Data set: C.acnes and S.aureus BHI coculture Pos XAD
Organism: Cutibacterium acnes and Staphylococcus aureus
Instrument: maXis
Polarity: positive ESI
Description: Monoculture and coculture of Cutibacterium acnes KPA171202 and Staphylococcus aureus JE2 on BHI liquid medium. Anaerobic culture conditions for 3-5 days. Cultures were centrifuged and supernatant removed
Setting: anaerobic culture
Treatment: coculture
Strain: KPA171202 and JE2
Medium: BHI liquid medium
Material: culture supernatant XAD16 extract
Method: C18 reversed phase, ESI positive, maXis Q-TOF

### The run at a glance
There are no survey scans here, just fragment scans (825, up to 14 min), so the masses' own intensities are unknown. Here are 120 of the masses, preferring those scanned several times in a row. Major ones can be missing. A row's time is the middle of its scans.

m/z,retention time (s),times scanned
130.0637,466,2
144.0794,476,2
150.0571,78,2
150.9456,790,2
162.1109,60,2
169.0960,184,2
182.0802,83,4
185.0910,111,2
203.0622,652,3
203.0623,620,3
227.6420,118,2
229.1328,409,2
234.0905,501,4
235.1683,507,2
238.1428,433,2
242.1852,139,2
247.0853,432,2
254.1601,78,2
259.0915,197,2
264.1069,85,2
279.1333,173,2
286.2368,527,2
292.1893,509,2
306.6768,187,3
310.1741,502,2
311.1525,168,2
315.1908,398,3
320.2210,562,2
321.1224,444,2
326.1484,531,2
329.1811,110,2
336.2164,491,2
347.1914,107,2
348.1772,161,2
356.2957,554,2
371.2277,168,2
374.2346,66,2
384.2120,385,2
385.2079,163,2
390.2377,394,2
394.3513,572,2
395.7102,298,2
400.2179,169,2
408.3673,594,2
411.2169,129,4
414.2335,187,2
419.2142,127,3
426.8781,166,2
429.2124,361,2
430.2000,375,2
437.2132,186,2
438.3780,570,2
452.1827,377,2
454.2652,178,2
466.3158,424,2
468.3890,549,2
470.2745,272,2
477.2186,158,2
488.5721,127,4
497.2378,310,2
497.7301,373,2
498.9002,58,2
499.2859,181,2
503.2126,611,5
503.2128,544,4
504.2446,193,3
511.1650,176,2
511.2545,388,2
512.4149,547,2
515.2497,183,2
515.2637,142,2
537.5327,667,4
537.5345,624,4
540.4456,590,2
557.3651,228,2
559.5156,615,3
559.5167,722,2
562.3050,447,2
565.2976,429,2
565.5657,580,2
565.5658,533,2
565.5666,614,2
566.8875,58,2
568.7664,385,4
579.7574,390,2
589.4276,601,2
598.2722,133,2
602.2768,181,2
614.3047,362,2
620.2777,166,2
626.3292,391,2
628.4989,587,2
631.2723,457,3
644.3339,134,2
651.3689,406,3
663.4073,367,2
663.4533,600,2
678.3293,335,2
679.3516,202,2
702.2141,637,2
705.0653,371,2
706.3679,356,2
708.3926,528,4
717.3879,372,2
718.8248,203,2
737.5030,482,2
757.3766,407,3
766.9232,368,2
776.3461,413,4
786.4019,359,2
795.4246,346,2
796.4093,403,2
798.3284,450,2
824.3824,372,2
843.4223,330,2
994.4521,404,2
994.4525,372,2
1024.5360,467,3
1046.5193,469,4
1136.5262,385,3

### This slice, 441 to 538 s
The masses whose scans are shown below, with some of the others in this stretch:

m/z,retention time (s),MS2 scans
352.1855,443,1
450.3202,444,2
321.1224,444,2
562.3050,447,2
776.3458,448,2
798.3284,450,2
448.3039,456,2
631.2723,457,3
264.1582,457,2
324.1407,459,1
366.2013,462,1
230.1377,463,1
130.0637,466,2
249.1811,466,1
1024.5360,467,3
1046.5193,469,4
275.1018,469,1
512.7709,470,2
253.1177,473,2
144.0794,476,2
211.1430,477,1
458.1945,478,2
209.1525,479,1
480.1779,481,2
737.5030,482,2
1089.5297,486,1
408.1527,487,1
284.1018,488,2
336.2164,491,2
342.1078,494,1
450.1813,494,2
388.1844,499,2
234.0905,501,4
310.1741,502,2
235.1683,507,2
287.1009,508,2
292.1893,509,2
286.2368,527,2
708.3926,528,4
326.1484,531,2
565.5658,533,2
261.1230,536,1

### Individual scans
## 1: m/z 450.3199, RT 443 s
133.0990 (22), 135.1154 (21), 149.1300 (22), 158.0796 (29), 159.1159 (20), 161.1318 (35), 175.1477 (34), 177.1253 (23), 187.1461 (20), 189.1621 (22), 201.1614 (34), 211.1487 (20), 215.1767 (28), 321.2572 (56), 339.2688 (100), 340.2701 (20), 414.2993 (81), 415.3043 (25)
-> The ion is C26H44NO5+. Estimated probability 1.00.
Assigned peaks: m/z 135.1154 C10H15+ | m/z 158.0796 C7H12NO3+ | m/z 159.1159 C12H15+ | m/z 161.1318 C12H17+ | m/z 175.1477 C13H19+ | m/z 177.1253 C12H17O+ | m/z 187.1461 C14H19+ | m/z 189.1621 C14H21+ | m/z 201.1614 C15H21+ | m/z 215.1767 C16H23+ | m/z 321.2572 C24H33+ | m/z 414.2993 C26H40NO3+ loss of 2 H2O

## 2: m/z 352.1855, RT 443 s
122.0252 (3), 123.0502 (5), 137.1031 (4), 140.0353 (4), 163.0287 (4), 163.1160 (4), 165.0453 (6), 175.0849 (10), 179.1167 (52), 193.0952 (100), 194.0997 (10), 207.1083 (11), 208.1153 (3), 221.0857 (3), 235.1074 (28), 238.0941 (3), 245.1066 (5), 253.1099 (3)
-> Ion formula probably C17H26N3O5+. Estimated probability 0.79.
Assigned peaks: m/z 175.0849 C10H11N2O+ | m/z 179.1167 C10H15N2O+ | m/z 193.0952 C10H13N2O2+ | m/z 235.1074 C12H15N2O3+

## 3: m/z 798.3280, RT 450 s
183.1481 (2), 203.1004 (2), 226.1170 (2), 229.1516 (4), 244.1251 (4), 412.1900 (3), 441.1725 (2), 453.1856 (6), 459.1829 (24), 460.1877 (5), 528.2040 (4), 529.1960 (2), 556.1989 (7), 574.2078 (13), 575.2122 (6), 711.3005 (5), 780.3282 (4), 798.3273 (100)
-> Likely formula C35H49N7O13 ([M+Na]+, ion C35H49N7NaO13+). Another ion of the same compound would help confirm this. Estimated probability 0.86.
Assigned peaks: m/z 183.1481 C10H19N2O+ | m/z 226.1170 C10H16N3O3+ | m/z 798.3273 C35H49N7NaO13+ (precursor)

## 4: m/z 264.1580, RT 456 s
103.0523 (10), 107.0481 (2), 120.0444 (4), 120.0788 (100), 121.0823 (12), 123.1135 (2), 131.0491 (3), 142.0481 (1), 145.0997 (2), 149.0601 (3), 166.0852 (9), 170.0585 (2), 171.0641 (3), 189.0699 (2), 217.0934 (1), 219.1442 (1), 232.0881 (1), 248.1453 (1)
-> The ion is C15H22NO3+. A better scan would help confirm this.

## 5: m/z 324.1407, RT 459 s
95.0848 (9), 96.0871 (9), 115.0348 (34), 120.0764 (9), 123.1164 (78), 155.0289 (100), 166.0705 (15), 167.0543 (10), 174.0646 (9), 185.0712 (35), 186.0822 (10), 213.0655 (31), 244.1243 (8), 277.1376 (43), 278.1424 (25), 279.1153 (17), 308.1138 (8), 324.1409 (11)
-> The ion is C14H23NNaO6+. A better scan would help confirm this. Some main peaks are unassigned, so the spectrum may be mixed.

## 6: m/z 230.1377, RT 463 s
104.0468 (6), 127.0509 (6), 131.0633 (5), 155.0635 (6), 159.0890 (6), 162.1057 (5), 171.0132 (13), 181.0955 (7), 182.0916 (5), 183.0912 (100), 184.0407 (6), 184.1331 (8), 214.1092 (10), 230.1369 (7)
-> Ion formula probably C11H20NO4+. A better scan would help confirm this. Some main peaks are unassigned, so the spectrum may be mixed.

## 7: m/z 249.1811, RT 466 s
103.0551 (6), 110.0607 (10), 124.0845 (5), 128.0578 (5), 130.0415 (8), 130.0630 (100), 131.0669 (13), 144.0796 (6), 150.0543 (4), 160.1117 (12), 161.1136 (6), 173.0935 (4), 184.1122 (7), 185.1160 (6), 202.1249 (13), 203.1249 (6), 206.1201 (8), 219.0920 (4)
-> No annotation.

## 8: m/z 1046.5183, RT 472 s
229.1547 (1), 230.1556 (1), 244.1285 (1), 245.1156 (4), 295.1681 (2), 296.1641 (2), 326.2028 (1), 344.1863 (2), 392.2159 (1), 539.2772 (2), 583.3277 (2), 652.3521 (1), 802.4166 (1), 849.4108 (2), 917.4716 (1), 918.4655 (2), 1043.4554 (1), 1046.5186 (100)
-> Neutral losses: C5H7NO3 to 917.4716.

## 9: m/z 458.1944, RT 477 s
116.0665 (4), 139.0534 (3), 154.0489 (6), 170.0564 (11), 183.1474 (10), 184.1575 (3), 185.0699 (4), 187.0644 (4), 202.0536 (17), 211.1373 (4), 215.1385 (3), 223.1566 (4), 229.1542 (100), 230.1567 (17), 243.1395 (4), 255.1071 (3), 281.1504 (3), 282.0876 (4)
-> Ion formula probably C20H32N3O7S+. Estimated probability 0.60.
Assigned peaks: m/z 154.0489 C7H8NO3+ | m/z 170.0564 C8H10O4+• | m/z 183.1474 C10H19N2O+ | m/z 185.0699 C11H9N2O+ | m/z 202.0536 C11H10N2S+• | m/z 229.1542 C11H21N2O3+

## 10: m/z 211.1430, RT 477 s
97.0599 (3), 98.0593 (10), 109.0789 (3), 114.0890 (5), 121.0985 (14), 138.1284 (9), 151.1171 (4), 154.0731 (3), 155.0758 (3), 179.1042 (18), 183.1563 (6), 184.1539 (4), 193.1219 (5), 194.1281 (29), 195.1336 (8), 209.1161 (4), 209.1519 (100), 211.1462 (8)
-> Ion formula probably C11H19N2O2+. This spectrum alone may not be enough to confirm it. Some main peaks are unassigned, so the spectrum may be mixed.

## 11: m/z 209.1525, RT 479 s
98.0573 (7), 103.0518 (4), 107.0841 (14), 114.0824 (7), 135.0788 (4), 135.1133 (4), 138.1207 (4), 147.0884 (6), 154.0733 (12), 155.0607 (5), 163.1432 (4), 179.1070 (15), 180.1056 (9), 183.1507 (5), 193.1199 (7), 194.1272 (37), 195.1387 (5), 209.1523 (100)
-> The ion is C13H21O2+. A better scan would help confirm this.

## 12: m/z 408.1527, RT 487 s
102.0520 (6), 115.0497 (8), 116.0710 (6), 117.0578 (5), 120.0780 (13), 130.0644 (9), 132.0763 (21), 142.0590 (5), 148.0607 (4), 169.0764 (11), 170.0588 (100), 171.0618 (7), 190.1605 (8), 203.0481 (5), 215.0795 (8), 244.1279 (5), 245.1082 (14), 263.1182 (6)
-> Likely formula C22H21N3O5 ([M+H]+, ion C22H22N3O5+). A better scan would help confirm this. Estimated probability 0.73.
Assigned peaks: m/z 115.0497 C4H7N2O2+ | m/z 130.0644 C9H8N+ | m/z 132.0763 C4H10N3O2+ | m/z 142.0590 C5H8N3O2+ | m/z 170.0588 C11H8NO+ | m/z 215.0795 C12H11N2O2+

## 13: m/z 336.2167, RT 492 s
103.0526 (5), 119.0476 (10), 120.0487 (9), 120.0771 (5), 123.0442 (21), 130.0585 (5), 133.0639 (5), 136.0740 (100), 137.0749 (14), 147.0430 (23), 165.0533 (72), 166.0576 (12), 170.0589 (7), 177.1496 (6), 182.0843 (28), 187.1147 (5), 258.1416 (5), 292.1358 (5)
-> Likely C10:0 N-Acyl Tyrosine, CCCCCCCCCC(=O)NC(Cc1ccc(O)cc1)C(=O)O (C19H29NO4, [M+H]+). Estimated probability 0.73.
Ranked candidates for C19H29NO4 [M+H]+: C10:0 N-Acyl Tyrosine, CCCCCCCCCC(=O)NC(Cc1ccc(O)cc1)C(=O)O (0.73) | something else (0.27)
Assigned peaks: m/z 103.0526 C8H7+ | m/z 119.0476 C8H7O+ | m/z 133.0639 C9H9O+ | m/z 136.0740 C8H10NO+ tyrosine immonium | m/z 147.0430 C9H7O2+ | m/z 165.0533 C9H9O3+ | m/z 170.0589 C11H8NO+

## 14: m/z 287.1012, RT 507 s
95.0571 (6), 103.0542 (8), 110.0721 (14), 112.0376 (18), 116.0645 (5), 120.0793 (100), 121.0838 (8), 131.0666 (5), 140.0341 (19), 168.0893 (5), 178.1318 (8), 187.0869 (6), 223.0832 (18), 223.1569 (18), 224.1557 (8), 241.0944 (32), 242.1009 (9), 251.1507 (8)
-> [M+H]+ of C15H14N2O4; best candidate, uncertain: O=C(NC(Cc1ccccc1)C(=O)O)c1ncccc1O. Estimated probability 0.57. Class: Carboxylic acids and derivatives.
Ranked candidates for C15H14N2O4 [M+H]+: O=C(NC(Cc1ccccc1)C(=O)O)c1ncccc1O (0.57) | something else (0.43)
Assigned peaks: m/z 103.0542 C8H7+ | m/z 112.0376 C5H6NO2+ | m/z 120.0793 C8H10N+ | m/z 140.0341 C6H6NO3+ | m/z 223.0832 C11H13NO4+• | m/z 241.0944 C14H13N2O2+ loss of CH2O2

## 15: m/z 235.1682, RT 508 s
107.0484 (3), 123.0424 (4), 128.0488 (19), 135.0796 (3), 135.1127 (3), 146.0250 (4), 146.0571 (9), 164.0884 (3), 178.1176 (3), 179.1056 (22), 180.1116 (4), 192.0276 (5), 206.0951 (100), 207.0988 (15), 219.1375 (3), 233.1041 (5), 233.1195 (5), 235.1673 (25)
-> Ion formula probably C15H23O2+.

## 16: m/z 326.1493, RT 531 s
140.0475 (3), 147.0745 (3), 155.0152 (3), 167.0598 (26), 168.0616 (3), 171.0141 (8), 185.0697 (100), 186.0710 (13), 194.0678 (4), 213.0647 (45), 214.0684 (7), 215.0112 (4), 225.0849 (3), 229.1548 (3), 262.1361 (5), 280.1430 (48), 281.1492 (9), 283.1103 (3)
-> [M+H]+ of C18H19N3O3; a weak lead is CC(C)CC(NC(=O)c1cc2c(cn1)[nH]c1ccccc12)C(=O)O or something close to it. Estimated probability 0.50.
Assigned peaks: m/z 167.0598 C11H7N2+ | m/z 185.0697 C11H9N2O+ | m/z 213.0647 C12H9N2O2+ | m/z 280.1430 C17H18N3O+ loss of CH2O2

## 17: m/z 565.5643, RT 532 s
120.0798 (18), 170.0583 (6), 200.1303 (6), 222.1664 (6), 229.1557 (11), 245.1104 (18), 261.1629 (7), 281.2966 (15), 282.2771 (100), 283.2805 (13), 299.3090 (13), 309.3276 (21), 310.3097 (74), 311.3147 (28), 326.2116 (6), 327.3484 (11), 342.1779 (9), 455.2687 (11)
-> Ion formula probably C36H73N2O2+. Estimated probability 0.57.
Ranked candidates for C36H72N2O2 [M+H]+: N-[2-(hexadecanoylamino)ethyl]octadecanamide, CCCCCCCCCCCCCCCCCC(=O)NCCNC(=O)CCCCCCCCCCCCCCC (0.21) | N-[4-(hexadecanoylamino)butyl]hexadecanamide, CCCCCCCCCCCCCCCC(=O)NCCCCNC(=O)CCCCCCCCCCCCCCC (0.04) | something else (0.75)
Assigned peaks: m/z 120.0798 C8H10N+ | m/z 282.2771 C18H36NO+ | m/z 310.3097 C20H40NO+

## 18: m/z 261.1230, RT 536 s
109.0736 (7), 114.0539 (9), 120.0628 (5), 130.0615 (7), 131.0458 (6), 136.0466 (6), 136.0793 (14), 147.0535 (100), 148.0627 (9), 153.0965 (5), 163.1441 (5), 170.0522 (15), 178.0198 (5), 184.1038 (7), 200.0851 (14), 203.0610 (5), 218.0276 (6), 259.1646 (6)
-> Likely formula C14H16N2O3 ([M+H]+, ion C14H17N2O3+). Estimated probability 0.79.
Assigned peaks: m/z 114.0539 C5H8NO2+ | m/z 147.0535 C8H7N2O+

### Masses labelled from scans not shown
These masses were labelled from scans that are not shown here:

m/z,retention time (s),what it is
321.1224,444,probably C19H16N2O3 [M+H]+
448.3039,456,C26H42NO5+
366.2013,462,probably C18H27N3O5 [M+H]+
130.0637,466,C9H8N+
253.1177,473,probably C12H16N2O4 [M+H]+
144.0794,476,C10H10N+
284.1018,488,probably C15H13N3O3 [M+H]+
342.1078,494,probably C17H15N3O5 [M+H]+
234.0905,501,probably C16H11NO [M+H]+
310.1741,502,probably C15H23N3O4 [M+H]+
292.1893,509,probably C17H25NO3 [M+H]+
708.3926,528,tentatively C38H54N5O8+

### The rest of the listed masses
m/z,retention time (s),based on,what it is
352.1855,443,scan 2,tentatively C17H26N3O5+
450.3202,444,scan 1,C26H44NO5+
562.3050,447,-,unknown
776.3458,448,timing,probably [M+H]+ of the molecule that gives 798.3284 (C35H49N7O13)
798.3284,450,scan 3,probably C35H49N7O13 [M+Na]+
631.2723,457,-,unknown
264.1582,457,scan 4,probably C15H22NO3+
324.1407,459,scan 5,probably C14H23NNaO6+ (the spectrum may be mixed)
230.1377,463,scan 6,tentatively C11H20NO4+ (the spectrum may be mixed)
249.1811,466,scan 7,unknown
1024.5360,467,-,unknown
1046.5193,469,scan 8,unknown
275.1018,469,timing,probably [M+Na]+ of the molecule that gives 253.1177 (C12H16N2O4)
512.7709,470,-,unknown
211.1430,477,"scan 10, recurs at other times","tentatively C11H19N2O2+ (the spectrum may be mixed) (perhaps background, or a peak's tail)"
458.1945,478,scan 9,tentatively C20H32N3O7S+
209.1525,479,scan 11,probably C13H21O2+
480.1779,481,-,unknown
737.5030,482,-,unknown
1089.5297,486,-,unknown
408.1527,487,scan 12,probably C22H21N3O5 [M+H]+
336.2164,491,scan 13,"likely C10:0 N-Acyl Tyrosine, C19H29NO4 [M+H]+"
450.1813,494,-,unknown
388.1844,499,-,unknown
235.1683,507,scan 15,tentatively C15H23O2+
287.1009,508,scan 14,"tentatively O=C(NC(Cc1ccccc1)C(=O)O)c1ncccc1O, C15H14N2O4 [M+H]+"
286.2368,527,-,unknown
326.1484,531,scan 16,"tentatively CC(C)CC(NC(=O)c1cc2c(cn1)[nH]c1ccccc12)C(=O)O or an isomer, C18H19N3O3 [M+H]+"
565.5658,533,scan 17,tentatively C36H73N2O2+
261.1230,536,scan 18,probably C14H16N2O3 [M+H]+

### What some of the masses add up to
- At 450 s, 2 masses probably come from one molecule, C35H49N7O13: 798.3284 [M+Na]+ and 776.3458 [M+H]+.
- At 473 s, 2 masses probably come from one molecule, C12H16N2O4: 253.1177 [M+H]+ and 275.1018 [M+Na]+.